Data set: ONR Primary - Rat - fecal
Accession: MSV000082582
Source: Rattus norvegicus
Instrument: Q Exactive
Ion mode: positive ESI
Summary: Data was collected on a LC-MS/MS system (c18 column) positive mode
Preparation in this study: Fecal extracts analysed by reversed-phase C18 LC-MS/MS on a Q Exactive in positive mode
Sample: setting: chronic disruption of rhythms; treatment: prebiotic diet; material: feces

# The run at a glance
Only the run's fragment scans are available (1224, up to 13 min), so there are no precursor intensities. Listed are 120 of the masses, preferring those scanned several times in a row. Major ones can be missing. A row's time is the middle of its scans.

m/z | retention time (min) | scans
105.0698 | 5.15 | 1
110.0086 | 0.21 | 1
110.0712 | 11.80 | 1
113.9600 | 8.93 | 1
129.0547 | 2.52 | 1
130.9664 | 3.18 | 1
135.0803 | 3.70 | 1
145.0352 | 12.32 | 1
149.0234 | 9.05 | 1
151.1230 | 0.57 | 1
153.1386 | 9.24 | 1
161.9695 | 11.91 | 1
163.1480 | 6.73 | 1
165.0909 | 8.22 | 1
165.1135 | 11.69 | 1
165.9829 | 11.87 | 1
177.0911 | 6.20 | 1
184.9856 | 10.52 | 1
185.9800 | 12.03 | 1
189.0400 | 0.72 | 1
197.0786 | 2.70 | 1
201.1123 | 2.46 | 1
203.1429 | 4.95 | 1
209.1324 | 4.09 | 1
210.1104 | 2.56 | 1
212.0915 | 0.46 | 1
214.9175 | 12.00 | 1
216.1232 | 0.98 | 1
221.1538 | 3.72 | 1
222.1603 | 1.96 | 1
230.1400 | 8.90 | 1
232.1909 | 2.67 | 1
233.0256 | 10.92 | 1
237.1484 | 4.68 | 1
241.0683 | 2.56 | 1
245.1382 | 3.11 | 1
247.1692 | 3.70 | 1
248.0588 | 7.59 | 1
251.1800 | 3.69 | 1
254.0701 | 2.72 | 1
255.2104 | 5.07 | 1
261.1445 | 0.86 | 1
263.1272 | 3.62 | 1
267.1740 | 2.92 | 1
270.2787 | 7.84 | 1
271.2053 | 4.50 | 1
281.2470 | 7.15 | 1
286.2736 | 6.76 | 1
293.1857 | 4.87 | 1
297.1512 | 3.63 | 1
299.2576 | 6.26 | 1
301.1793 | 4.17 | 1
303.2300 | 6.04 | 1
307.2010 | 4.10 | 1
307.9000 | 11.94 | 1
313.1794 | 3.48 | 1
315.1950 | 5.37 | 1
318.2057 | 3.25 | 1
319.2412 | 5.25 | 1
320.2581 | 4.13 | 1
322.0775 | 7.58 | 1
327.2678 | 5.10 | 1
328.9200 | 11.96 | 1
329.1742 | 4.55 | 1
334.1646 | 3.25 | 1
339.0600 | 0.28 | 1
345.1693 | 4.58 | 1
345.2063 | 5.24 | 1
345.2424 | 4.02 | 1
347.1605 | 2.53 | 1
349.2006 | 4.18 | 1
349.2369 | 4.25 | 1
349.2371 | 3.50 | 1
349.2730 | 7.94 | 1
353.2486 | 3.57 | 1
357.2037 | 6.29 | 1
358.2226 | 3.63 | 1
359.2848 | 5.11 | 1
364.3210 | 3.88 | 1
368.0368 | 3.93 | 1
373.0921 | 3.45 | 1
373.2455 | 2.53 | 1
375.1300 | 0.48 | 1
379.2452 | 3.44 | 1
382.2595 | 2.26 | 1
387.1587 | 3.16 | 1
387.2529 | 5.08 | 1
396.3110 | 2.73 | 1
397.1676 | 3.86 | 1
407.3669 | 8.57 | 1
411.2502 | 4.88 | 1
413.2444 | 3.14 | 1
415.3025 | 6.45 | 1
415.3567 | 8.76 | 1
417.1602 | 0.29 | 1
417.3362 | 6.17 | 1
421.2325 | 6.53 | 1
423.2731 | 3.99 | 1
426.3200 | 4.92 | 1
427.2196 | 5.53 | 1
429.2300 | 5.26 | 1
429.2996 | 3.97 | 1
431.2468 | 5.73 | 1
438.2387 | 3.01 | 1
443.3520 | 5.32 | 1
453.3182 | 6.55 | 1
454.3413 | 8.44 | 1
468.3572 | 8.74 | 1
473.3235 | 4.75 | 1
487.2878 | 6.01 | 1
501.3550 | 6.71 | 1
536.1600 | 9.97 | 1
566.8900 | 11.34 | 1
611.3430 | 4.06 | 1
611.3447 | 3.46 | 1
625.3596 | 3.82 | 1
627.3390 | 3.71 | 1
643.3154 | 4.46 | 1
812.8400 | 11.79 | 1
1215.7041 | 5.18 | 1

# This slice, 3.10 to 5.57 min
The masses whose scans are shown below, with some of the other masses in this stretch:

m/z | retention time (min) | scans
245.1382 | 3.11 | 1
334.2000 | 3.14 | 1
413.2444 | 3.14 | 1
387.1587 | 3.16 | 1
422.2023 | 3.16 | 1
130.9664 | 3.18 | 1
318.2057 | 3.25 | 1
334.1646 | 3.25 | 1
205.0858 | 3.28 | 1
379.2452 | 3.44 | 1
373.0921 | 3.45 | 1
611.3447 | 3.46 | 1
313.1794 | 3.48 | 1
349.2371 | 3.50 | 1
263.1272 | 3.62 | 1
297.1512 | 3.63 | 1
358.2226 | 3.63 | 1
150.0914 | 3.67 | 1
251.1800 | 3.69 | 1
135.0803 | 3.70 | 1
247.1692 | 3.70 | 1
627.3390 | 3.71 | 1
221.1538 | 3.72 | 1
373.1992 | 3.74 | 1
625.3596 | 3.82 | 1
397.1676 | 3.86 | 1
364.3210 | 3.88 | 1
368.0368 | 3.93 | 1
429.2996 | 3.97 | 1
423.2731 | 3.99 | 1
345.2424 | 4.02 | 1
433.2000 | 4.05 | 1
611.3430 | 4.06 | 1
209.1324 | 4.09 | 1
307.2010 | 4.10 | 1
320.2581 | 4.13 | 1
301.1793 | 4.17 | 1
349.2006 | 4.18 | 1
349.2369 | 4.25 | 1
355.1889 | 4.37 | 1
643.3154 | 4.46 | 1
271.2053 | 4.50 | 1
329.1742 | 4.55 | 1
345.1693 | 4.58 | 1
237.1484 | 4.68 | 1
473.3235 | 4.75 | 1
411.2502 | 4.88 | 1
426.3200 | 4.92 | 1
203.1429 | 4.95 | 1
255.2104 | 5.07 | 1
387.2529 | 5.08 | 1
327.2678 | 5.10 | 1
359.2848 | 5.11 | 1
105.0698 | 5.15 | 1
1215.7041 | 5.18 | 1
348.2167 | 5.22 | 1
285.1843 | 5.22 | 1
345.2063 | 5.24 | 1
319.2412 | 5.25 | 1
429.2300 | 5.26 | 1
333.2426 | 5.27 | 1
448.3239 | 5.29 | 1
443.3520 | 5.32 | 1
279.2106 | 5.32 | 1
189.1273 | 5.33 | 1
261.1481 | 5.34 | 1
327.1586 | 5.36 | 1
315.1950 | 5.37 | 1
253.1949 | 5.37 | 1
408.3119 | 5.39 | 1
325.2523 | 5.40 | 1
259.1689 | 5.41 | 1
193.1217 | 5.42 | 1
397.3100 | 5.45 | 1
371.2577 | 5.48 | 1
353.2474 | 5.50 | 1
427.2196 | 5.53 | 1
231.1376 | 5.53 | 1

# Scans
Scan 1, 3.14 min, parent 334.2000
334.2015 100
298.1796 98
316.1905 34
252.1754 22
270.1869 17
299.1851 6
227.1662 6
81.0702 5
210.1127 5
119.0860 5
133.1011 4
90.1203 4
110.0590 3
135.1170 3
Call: Ion C19H28NO4+, likely [M+H]+ of C19H27NO4; structure open. (p = 0.79).
Annotated peaks:
81.0702 C6H9+
119.0860 C9H11+
133.1011 C10H13+
210.1127 C11H16NO3+ loss of C8H12O
252.1754 C18H22N+
298.1796 C19H24NO2+ loss of 2 H2O
316.1905 C19H26NO3+ loss of H2O
334.2015 precursor
Candidates for C19H27NO4 [M+H]+, with the chance of each:
0.31 Drotebanol, COc1ccc2c(c1OC)C13CCN(C)C(C2)C1(O)CCC(O)C3
0.69 something else

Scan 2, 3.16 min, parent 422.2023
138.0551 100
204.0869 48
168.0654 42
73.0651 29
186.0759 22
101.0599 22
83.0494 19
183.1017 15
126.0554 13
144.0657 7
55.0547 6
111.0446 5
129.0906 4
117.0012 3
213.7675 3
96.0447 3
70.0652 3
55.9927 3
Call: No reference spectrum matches. No confident formula. Fragments with one fitting formula: 168.0654 C8H10NO3+, 144.0657 C6H10NO3+, 138.0551 C7H8NO2+, 126.0554 C6H8NO2+, 111.0446 C6H7O2+, 101.0599 C5H9O2+, 83.0494 C5H7O+, 73.0651 C4H9O+, 55.0547 C4H7+.

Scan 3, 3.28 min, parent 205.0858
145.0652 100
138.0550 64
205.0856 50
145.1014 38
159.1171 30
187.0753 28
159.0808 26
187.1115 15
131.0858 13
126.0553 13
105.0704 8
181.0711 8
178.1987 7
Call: Tentative composition C12H13O3+. A better scan would help confirm this. (p = 0.85).
Annotated peaks:
105.0704 C8H9+ loss of C4H4O3
131.0858 C10H11+ loss of C2H2O3
145.0652 C10H9O+ loss of C2H4O2
159.0808 C11H11O+ loss of CH2O2
187.0753 C12H11O2+ loss of H2O
205.0856 precursor

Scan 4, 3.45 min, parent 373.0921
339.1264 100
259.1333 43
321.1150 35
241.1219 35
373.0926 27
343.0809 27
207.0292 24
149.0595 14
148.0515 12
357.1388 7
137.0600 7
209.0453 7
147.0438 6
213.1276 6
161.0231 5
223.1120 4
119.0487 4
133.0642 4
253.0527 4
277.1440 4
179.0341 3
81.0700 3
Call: Ion C19H17O8+, likely [M+H]+ of C19H16O8; structure open. Much of the strong signal is not assigned to this ion.

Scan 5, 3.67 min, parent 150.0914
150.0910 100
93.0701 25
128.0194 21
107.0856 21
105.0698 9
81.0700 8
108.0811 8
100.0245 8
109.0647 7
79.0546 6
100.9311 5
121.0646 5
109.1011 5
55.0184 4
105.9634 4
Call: Ion C9H12NO+, likely [M+H]+ of C9H11NO; structure open. (p = 0.86).
Annotated peaks:
55.0184 C3H3O+ loss of C6H9N
79.0546 C6H7+ loss of C3H5NO
81.0700 C6H9+ loss of C3H3NO
93.0701 C7H9+ loss of C2H3NO
105.0698 C8H9+ loss of CH3NO
107.0856 C8H11+ loss of HNCO
108.0811 C7H10N+ loss of C2H2O
109.0647 C7H9O+ loss of C2H3N
121.0646 C8H9O+ loss of CH3N
150.0910 precursor
Candidates for C9H11NO [M+H]+, with the chance of each:
0.05 4`-Methylacetanilide, CC(=O)Nc1ccc(C)cc1
0.05 2`-Methylacetanilide, CC(=O)Nc1ccccc1C
0.90 something else

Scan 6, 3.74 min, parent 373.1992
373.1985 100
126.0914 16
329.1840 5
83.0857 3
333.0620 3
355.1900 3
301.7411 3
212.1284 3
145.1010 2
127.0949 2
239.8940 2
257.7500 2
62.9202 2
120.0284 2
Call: Tentative composition C20H30NaO5+. A better scan would help confirm this.

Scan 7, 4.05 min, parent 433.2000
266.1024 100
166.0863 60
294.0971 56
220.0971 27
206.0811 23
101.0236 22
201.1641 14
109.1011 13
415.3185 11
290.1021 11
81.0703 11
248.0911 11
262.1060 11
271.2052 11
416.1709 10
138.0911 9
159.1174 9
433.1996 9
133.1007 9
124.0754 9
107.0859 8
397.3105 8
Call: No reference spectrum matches. No confident formula. Fragments with one fitting formula: 159.1174 C12H15+, 133.1007 C10H13+, 109.1011 C8H13+, 107.0859 C8H11+, 101.0236 C4H5O3+, 81.0703 C6H9+.

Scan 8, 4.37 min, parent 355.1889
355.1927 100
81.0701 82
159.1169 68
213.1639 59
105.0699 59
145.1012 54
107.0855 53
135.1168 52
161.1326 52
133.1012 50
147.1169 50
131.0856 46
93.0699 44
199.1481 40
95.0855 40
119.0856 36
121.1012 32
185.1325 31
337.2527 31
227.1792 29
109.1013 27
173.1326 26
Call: Ion C20H28NaO4+, likely [M+Na]+ of C20H28O4; structure open. (p = 0.77).
Annotated peaks:
81.0701 C6H9+
93.0699 C7H9+
95.0855 C7H11+
105.0699 C8H9+
107.0855 C8H11+
109.1013 C8H13+
119.0856 C9H11+
121.1012 C9H13+
131.0856 C10H11+
133.1012 C10H13+
135.1168 C10H15+
145.1012 C11H13+
147.1169 C11H15+
159.1169 C12H15+ loss of C8H13NaO4
161.1326 C12H17+ loss of C8H11NaO4
173.1326 C13H17+ loss of C7H11NaO4
185.1325 C14H17+ loss of C6H11NaO4
199.1481 C15H19+ loss of C5H9NaO4
213.1639 C16H21+ loss of C4H7NaO4
227.1792 C17H23+ loss of C3H5NaO4

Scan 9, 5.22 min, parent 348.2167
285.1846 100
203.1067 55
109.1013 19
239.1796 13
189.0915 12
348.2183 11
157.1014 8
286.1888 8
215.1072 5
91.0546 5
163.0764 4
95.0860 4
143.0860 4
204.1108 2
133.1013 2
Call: Ion C20H30NO4+, likely [M+NH4]+ of C20H26O4; structure open. (p = 0.99). Likely class: Prenol lipids.
Annotated peaks:
91.0546 C7H7+
109.1013 C8H13+
157.1014 C12H13+ loss of C8H17NO4
163.0764 C10H11O2+ loss of C10H19NO2
189.0915 C12H13O2+ loss of C8H17NO2
203.1067 C13H15O2+ loss of C7H15NO2
215.1072 C14H15O2+ loss of C6H15NO2
239.1796 C18H23+ loss of C2H7NO4
285.1846 C19H25O2+ loss of CH5NO2
348.2183 precursor
Candidates for C20H26O4 [M+NH4]+, with the chance of each:
0.36 CC(C(=O)O)c1ccc2c(c1)CCC1C(C)(C(=O)O)CCCC21C
0.64 something else

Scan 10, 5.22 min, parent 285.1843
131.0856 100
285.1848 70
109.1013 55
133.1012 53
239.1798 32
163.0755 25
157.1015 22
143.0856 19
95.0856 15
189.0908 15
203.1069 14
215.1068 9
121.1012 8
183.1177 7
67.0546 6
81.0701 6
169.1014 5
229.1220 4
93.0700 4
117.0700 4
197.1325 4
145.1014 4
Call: Ion formula C19H25O2+; adduct and structure open. (p = 1.00).
Annotated peaks:
67.0546 C5H7+
81.0701 C6H9+
93.0700 C7H9+ loss of C12H16O2
95.0856 C7H11+ loss of C12H14O2
109.1013 C8H13+ loss of C11H12O2
117.0700 C9H9+ loss of C10H16O2
121.1012 C9H13+ loss of C10H12O2
131.0856 C10H11+ loss of C9H14O2
133.1012 C10H13+ loss of C9H12O2
143.0856 C11H11+ loss of C8H14O2
145.1014 C11H13+ loss of C8H12O2
157.1015 C12H13+ loss of C7H12O2
163.0755 C10H11O2+ loss of C9H14
169.1014 C13H13+ loss of C6H12O2
183.1177 C14H15+ loss of C5H10O2
189.0908 C12H13O2+ loss of C7H12
197.1325 C15H17+ loss of C4H8O2
203.1069 C13H15O2+ loss of C6H10
215.1068 C14H15O2+ loss of C5H10
229.1220 C15H17O2+ loss of C4H8
239.1798 C18H23+ loss of CH2O2
285.1848 precursor

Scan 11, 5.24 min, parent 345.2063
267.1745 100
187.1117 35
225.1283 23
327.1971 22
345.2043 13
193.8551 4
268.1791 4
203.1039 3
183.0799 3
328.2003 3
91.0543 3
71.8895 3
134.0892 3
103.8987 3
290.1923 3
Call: Ion C21H29O4+, likely [M+H]+ of C21H28O4; structure open. (p = 0.97).
Annotated peaks:
187.1117 C13H15O+ loss of C8H14O3
225.1283 C16H17O+ loss of C5H12O3
267.1745 C19H23O+ loss of C2H6O3
327.1971 C21H27O3+ loss of H2O
345.2043 precursor
Candidates for C21H28O4 [M+H]+, with the chance of each:
0.14 COC(=O)C1(C)CCCC2(C)c3ccc(C(C)C)cc3C(=O)C(O)C12
0.06 Methyl 15-hydroxy-7-oxodehydroabietate, COC(=O)C1(C)CCCC2(C)c3ccc(C(C)(C)O)cc3C(=O)CC12
0.80 something else

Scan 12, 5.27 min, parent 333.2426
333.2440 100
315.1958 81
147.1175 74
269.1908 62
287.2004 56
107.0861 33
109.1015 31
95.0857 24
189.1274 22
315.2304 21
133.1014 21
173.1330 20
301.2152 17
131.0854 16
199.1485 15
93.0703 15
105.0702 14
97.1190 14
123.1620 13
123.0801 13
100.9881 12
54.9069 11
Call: Ion formula C21H33O3+; adduct and structure open. (p = 0.99). Likely class: Steroids and steroid derivatives.
Annotated peaks:
93.0703 C7H9+
95.0857 C7H11+
105.0702 C8H9+
107.0861 C8H11+
109.1015 C8H13+
123.0801 C8H11O+
131.0854 C10H11+
133.1014 C10H13+
147.1175 C11H15+ loss of C10H18O3
173.1330 C13H17+ loss of C8H16O3
189.1274 C13H17O+ loss of C8H16O2
199.1485 C15H19+ loss of C6H14O3
269.1908 C19H25O+
287.2004 C19H27O2+ loss of C2H6O
333.2440 precursor

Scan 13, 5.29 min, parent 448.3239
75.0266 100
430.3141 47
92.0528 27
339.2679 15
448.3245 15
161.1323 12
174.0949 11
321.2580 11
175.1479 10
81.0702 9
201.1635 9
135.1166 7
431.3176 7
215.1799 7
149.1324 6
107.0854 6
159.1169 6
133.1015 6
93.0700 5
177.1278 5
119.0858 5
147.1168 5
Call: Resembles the [M+H-H2O]+ spectrum of Met-CDCA (CSCCC(NC(=O)CCC(C)C1CCC2C3C(O)CC4CC(O)CCC4(C)C3CCC12C)C(=O)O, m/z 506.3299); the precursor differs by -C2H2O2. Ion formula C27H46NO2S+. The formula is firmer than the structure.
Annotated peaks:
75.0266 C3H7S+
81.0702 C6H9+
92.0528 C3H10NS+
93.0700 C7H9+
107.0854 C8H11+
119.0858 C9H11+
133.1015 C10H13+
135.1166 C10H15+
147.1168 C11H15+
149.1324 C11H17+
159.1169 C12H15+
161.1323 C12H17+
174.0949 C8H16NOS+
175.1479 C13H19+
177.1278 C12H17O+
201.1635 C15H21+
215.1799 C16H23+
321.2580 C24H33+
339.2679 C24H35O+
430.3141 C27H44NOS+ loss of H2O
448.3245 precursor

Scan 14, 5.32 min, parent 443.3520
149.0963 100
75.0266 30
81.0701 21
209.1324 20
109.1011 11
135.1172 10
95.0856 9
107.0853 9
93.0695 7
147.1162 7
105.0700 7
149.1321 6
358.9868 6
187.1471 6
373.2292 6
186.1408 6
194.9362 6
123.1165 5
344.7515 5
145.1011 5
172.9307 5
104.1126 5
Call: Ion C29H47O3+, likely [M+H]+ of C29H46O3; structure open. (p = 0.91). Likely class: Steroids and steroid derivatives.
Annotated peaks:
81.0701 C6H9+
93.0695 C7H9+
95.0856 C7H11+
105.0700 C8H9+
107.0853 C8H11+
109.1011 C8H13+
123.1165 C9H15+
135.1172 C10H15+
145.1011 C11H13+
147.1162 C11H15+
149.0963 C10H13O+
149.1321 C11H17+
209.1324 C16H17+
Candidates for C29H46O3 [M+H]+, with the chance of each:
0.41 7-Oxocholesteryl acetate, CC(=O)OC1CCC2(C)C(=CC(=O)C3C2CCC2(C)C(C(C)CCCC(C)C)CCC32)C1
0.07 4beta-methylzymosterol-4alpha-carboxylate, CC(C)=CCCC(C)C1CCC2C3=C(CCC21C)C1(C)CCC(O)C(C)(C(=O)O)C1CC3
0.03 CC(=O)OC1CCC2(C)C3=C(CCC2C1(C)C)C1(C)CCC(C(C)CCC=O)C1(C)CC3
0.49 something else

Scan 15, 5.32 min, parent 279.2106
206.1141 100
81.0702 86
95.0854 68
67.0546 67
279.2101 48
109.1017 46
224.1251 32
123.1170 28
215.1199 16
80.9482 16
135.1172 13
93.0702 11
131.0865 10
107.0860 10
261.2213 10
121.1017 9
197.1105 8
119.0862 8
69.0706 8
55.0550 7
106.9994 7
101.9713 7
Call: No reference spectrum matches. No confident formula. Fragments with one fitting formula: 135.1172 C10H15+, 123.1170 C9H15+, 121.1017 C9H13+, 119.0862 C9H11+, 109.1017 C8H13+, 107.0860 C8H11+, 95.0854 C7H11+, 93.0702 C7H9+, 81.0702 C6H9+, 69.0706 C5H9+, 67.0546 C5H7+.

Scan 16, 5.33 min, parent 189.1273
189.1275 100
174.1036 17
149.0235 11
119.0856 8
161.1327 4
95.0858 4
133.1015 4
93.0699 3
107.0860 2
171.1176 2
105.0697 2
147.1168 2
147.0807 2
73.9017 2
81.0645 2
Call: Ion formula C13H17O+; adduct and structure open. (p = 0.99).
Annotated peaks:
93.0699 C7H9+ loss of C6H8O
95.0858 C7H11+ loss of C6H6O
105.0697 C8H9+ loss of C5H8O
107.0860 C8H11+ loss of C5H6O
119.0856 C9H11+ loss of C4H6O
133.1015 C10H13+ loss of C3H4O
147.0807 C10H11O+ loss of C3H6
147.1168 C11H15+ loss of C2H2O
161.1327 C12H17+ loss of CO
171.1176 C13H15+ loss of H2O
174.1036 C12H14O+•
189.1275 precursor

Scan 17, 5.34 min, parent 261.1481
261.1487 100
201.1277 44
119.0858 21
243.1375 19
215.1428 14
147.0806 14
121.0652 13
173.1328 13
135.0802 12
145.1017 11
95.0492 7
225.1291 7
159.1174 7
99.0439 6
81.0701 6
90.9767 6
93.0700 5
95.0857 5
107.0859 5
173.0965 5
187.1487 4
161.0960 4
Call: Ion formula C16H21O3+; adduct and structure open. (p = 1.00).
Annotated peaks:
81.0701 C6H9+ loss of C10H12O3
93.0700 C7H9+ loss of C9H12O3
95.0492 C6H7O+ loss of C10H14O2
95.0857 C7H11+ loss of C9H10O3
99.0439 C5H7O2+ loss of C11H14O
107.0859 C8H11+ loss of C8H10O3
119.0858 C9H11+ loss of C7H10O3
121.0652 C8H9O+ loss of C8H12O2
135.0802 C9H11O+ loss of C7H10O2
145.1017 C11H13+ loss of C5H8O3
147.0806 C10H11O+ loss of C6H10O2
159.1174 C12H15+ loss of C4H6O3
161.0960 C11H13O+ loss of C5H8O2
173.0965 C12H13O+ loss of C4H8O2
173.1328 C13H17+ loss of C3H4O3
187.1487 C14H19+ loss of C2H2O3
201.1277 C14H17O+ loss of C2H4O2
215.1428 C15H19O+ loss of CH2O2
243.1375 C16H19O2+ loss of H2O
261.1487 precursor

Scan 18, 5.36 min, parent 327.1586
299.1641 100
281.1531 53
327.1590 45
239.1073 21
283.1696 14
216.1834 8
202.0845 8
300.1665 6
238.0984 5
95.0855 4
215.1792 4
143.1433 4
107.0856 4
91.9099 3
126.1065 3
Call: Ion formula C20H23O4+; adduct and structure open. (p = 1.00).
Annotated peaks:
95.0855 C7H11+
239.1073 C16H15O2+ loss of C4H8O2
281.1531 C19H21O2+ loss of CH2O2
283.1696 C19H23O2+ loss of CO2
299.1641 C19H23O3+ loss of CO
327.1590 precursor

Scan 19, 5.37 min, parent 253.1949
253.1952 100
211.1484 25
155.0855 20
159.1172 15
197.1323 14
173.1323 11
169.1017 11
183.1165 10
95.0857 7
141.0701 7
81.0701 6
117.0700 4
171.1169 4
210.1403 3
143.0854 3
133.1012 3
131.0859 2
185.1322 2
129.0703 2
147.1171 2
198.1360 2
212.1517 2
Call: Ion formula C19H25+; adduct and structure open. (p = 1.00).
Annotated peaks:
81.0701 C6H9+ loss of C13H16
95.0857 C7H11+ loss of C12H14
117.0700 C9H9+ loss of C10H16
129.0703 C10H9+ loss of C9H16
131.0859 C10H11+ loss of C9H14
133.1012 C10H13+ loss of C9H12
141.0701 C11H9+ loss of C8H16
143.0854 C11H11+ loss of C8H14
147.1171 C11H15+ loss of C8H10
155.0855 C12H11+ loss of C7H14
159.1172 C12H15+ loss of C7H10
169.1017 C13H13+ loss of C6H12
171.1169 C13H15+ loss of C6H10
173.1323 C13H17+ loss of C6H8
183.1165 C14H15+ loss of C5H10
185.1322 C14H17+ loss of C5H8
197.1323 C15H17+ loss of C4H8
210.1403 C16H18+•
211.1484 C16H19+ loss of C3H6
253.1952 precursor

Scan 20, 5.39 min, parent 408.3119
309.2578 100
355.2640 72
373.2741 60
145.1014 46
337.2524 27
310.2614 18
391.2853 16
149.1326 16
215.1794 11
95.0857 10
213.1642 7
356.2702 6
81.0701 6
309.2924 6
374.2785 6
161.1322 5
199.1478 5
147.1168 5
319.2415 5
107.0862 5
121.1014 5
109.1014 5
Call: Level 3: C24H38O4 | [M+NH4]+ | 12-Ketolithocholic acid or isomer | CC(CCC(=O)O)C1CCC2C3CCC4CC(O)CCC4(C)C3CC(=O)C12C.
Annotated peaks:
107.0862 C8H11+
109.1014 C8H13+
309.2578 C23H33+
337.2524 C24H33O+
355.2640 C24H35O2+ loss of 2 H2O + NH3
373.2741 C24H37O3+ loss of H2O + NH3
391.2853 C24H39O4+ loss of NH3

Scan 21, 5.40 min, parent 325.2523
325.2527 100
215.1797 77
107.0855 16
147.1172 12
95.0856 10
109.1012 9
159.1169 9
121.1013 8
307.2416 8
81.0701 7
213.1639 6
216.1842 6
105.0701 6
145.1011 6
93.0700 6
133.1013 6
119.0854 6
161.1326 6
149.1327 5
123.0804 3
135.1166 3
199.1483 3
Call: Ion formula C23H33O+; adduct and structure open. (p = 0.99).
Annotated peaks:
81.0701 C6H9+
93.0700 C7H9+
95.0856 C7H11+
105.0701 C8H9+
107.0855 C8H11+
109.1012 C8H13+
119.0854 C9H11+
121.1013 C9H13+
123.0804 C8H11O+
133.1013 C10H13+ loss of C13H20O
145.1011 C11H13+ loss of C12H20O
147.1172 C11H15+ loss of C12H18O
149.1327 C11H17+ loss of C12H16O
159.1169 C12H15+ loss of C11H18O
161.1326 C12H17+ loss of C11H16O
213.1639 C16H21+ loss of C7H12O
215.1797 C16H23+ loss of C7H10O
307.2416 C23H31+ loss of H2O
325.2527 precursor

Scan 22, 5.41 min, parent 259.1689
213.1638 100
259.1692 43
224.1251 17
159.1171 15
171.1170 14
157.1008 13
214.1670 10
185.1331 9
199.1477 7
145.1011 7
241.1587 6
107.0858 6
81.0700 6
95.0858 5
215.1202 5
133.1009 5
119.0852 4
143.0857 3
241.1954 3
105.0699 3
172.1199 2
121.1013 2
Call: Ion formula C17H23O2+; adduct and structure open. (p = 1.00).
Annotated peaks:
81.0700 C6H9+ loss of C11H14O2
95.0858 C7H11+ loss of C10H12O2
107.0858 C8H11+ loss of C9H12O2
133.1009 C10H13+ loss of C7H10O2
145.1011 C11H13+ loss of C6H10O2
157.1008 C12H13+ loss of C5H10O2
159.1171 C12H15+ loss of C5H8O2
171.1170 C13H15+ loss of C4H8O2
185.1331 C14H17+ loss of C3H6O2
199.1477 C15H19+ loss of C2H4O2
213.1638 C16H21+ loss of CH2O2
241.1587 C17H21O+ loss of H2O
259.1692 precursor
Candidates for C17H22O2 [M+H]+, with the chance of each:
0.10 C=C1CCC2C(OC(=O)C23CC3C)C2C(=C)CCC12
0.90 something else

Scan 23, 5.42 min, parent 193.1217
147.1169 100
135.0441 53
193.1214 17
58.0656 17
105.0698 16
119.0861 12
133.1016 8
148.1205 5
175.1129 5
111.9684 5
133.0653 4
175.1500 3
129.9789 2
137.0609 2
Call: Ion formula C12H17O2+; adduct and structure open. (p = 1.00).
Annotated peaks:
105.0698 C8H9+ loss of C4H8O2
119.0861 C9H11+ loss of C3H6O2
133.0653 C9H9O+ loss of C3H8O
133.1016 C10H13+ loss of C2H4O2
135.0441 C8H7O2+ loss of C4H10
147.1169 C11H15+ loss of CH2O2
175.1129 C12H15O+ loss of H2O
193.1214 precursor

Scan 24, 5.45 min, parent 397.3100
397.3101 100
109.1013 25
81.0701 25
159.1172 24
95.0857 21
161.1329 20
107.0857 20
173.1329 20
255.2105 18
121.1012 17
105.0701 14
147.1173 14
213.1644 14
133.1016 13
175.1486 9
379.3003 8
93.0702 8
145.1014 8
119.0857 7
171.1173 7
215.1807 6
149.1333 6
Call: Ion formula C27H41O2+; adduct and structure open. (p = 1.00). Likely class: Steroids and steroid derivatives.
Annotated peaks:
81.0701 C6H9+
93.0702 C7H9+
95.0857 C7H11+
105.0701 C8H9+
107.0857 C8H11+
109.1013 C8H13+
119.0857 C9H11+
121.1012 C9H13+
133.1016 C10H13+
145.1014 C11H13+
147.1173 C11H15+
149.1333 C11H17+
159.1172 C12H15+
161.1329 C12H17+
171.1173 C13H15+
173.1329 C13H17+
175.1486 C13H19+
213.1644 C16H21+ loss of C11H20O2
255.2105 C19H27+ loss of C8H14O2
379.3003 C27H39O+ loss of H2O
397.3101 precursor
Candidates, with the chance of each:
0.22 3beta,7alpha-Dihydroxy-5-cholestenoate, CC(CCCC(C)C1CCC2C3C(O)C=C4CC(O)CCC4(C)C3CCC12C)C(=O)O as [M+H-2H2O]+
0.04 CC(CCCC(C)C1CCC2C3C=CC4=CC(O)CCC4(C)C3CCC12C)C(=O)O as [M+H-H2O]+
0.04 3beta,4beta-dihydroxycholest-5-en-26-oate, CC(CCCC(C)C1CCC2C3CC=C4C(O)C(O)CCC4(C)C3CCC12C)C(=O)O as [M+H-2H2O]+
0.70 something else

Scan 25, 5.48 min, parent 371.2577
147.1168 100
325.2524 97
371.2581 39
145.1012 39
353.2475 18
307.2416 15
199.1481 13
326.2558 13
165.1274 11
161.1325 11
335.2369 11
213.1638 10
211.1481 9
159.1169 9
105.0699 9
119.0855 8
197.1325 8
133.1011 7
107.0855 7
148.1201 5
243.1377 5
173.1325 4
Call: Ion formula C24H35O3+; adduct and structure open. (p = 1.00). Likely class: Steroids and steroid derivatives.
Annotated peaks:
105.0699 C8H9+
107.0855 C8H11+
119.0855 C9H11+
133.1011 C10H13+
145.1012 C11H13+
147.1168 C11H15+
159.1169 C12H15+
161.1325 C12H17+
165.1274 C11H17O+
197.1325 C15H17+ loss of C9H18O3
199.1481 C15H19+ loss of C9H16O3
211.1481 C16H19+ loss of C8H16O3
213.1638 C16H21+ loss of C8H14O3
243.1377 C16H19O2+ loss of C8H16O
307.2416 C23H31+ loss of CH2O2 + H2O
325.2524 C23H33O+ loss of CH2O2
335.2369 C24H31O+ loss of 2 H2O
353.2475 C24H33O2+ loss of H2O
371.2581 precursor

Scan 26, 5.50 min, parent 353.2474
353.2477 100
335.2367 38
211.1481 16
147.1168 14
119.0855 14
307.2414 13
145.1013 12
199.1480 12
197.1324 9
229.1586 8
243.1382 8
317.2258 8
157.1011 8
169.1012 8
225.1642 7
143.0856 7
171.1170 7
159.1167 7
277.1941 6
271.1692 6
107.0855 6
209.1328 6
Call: Ion formula C24H33O2+; adduct and structure open. (p = 1.00).
Annotated peaks:
107.0855 C8H11+
119.0855 C9H11+
143.0856 C11H11+
145.1013 C11H13+
147.1168 C11H15+
157.1011 C12H13+ loss of C12H20O2
159.1167 C12H15+ loss of C12H18O2
169.1012 C13H13+ loss of C11H20O2
171.1170 C13H15+ loss of C11H18O2
197.1324 C15H17+ loss of C9H16O2
199.1480 C15H19+ loss of C9H14O2
209.1328 C16H17+ loss of C8H16O2
211.1481 C16H19+ loss of C8H14O2
225.1642 C17H21+ loss of C7H12O2
229.1586 C16H21O+ loss of C8H12O
243.1382 C16H19O2+ loss of C8H14
271.1692 C18H23O2+ loss of C6H10
307.2414 C23H31+ loss of CH2O2
317.2258 C24H29+ loss of 2 H2O
335.2367 C24H31O+ loss of H2O
353.2477 precursor

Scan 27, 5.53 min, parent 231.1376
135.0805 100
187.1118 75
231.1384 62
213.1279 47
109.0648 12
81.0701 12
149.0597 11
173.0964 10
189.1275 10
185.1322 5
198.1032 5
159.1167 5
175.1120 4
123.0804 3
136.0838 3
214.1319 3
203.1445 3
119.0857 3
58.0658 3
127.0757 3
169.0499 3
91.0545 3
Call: Ion formula C15H19O2+; adduct and structure open. (p = 1.00).
Annotated peaks:
81.0701 C6H9+ loss of C9H10O2
109.0648 C7H9O+ loss of C8H10O
135.0805 C9H11O+ loss of C6H8O
149.0597 C9H9O2+ loss of C6H10
159.1167 C12H15+ loss of C3H4O2
173.0964 C12H13O+ loss of C3H6O
175.1120 C12H15O+ loss of C3H4O
185.1322 C14H17+ loss of CH2O2
187.1118 C13H15O+ loss of C2H4O
189.1275 C13H17O+ loss of C2H2O
213.1279 C15H17O+ loss of H2O
231.1384 precursor

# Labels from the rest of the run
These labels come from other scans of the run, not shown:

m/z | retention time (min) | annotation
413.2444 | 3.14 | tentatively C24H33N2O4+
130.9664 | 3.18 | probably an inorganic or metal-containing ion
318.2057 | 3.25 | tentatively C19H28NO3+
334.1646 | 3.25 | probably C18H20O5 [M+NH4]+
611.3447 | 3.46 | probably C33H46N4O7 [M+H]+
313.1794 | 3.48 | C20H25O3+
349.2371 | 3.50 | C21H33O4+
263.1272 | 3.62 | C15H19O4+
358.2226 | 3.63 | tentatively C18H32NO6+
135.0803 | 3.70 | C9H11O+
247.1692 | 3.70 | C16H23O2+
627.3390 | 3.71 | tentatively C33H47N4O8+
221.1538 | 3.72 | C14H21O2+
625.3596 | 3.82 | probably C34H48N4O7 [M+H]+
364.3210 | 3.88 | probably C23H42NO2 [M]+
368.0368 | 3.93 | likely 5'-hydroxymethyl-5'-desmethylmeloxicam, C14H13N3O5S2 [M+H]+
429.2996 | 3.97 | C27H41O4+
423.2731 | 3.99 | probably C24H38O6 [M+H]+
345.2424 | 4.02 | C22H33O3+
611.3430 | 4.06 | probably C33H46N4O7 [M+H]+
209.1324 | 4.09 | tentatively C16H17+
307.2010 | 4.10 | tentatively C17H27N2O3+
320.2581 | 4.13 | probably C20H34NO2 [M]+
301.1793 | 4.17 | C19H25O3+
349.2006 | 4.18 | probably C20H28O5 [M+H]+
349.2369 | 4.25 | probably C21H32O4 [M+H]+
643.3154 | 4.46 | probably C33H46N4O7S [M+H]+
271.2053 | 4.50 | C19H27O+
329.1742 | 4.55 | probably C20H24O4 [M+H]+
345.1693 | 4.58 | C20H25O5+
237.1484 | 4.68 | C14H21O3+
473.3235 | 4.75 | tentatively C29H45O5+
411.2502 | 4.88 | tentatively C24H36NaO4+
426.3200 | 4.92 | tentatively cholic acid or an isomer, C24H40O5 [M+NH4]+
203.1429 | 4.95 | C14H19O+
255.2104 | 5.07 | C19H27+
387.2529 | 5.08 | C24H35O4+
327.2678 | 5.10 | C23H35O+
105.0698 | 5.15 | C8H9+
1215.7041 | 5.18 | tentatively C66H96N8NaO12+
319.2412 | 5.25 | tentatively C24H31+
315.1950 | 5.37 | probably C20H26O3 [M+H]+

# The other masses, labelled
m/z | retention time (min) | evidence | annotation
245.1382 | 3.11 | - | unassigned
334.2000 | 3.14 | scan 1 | probably C19H27NO4 [M+H]+
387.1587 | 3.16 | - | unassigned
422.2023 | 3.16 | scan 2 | unassigned
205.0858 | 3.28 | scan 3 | tentatively C12H13O3+
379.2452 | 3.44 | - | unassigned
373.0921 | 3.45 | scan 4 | probably C19H16O8 [M+H]+ (the spectrum may be mixed)
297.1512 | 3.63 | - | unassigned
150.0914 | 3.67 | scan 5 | probably C9H11NO [M+H]+
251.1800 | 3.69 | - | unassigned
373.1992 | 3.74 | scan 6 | tentatively C20H30NaO5+
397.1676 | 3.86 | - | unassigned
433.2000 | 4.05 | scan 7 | unassigned
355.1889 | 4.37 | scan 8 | probably C20H28O4 [M+Na]+
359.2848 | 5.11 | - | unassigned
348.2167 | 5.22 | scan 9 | probably C20H26O4 [M+NH4]+
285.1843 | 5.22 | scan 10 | C19H25O2+
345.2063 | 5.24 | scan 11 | probably C21H28O4 [M+H]+
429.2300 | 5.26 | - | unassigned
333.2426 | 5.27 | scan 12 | C21H33O3+
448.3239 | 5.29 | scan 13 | C27H46NO2S+
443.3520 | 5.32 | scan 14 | probably C29H46O3 [M+H]+
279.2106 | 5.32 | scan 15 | unassigned
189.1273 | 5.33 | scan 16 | C13H17O+
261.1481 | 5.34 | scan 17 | C16H21O3+
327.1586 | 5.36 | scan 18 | C20H23O4+
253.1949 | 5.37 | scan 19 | C19H25+
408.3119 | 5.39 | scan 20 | tentatively 12-Ketolithocholic acid or an isomer, C24H38O4 [M+NH4]+
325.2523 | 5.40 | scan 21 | C23H33O+
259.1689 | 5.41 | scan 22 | C17H23O2+
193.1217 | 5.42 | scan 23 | C12H17O2+
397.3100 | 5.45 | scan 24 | C27H41O2+
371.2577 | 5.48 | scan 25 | C24H35O3+
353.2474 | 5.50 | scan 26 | C24H33O2+
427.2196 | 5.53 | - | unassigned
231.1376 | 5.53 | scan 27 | C15H19O2+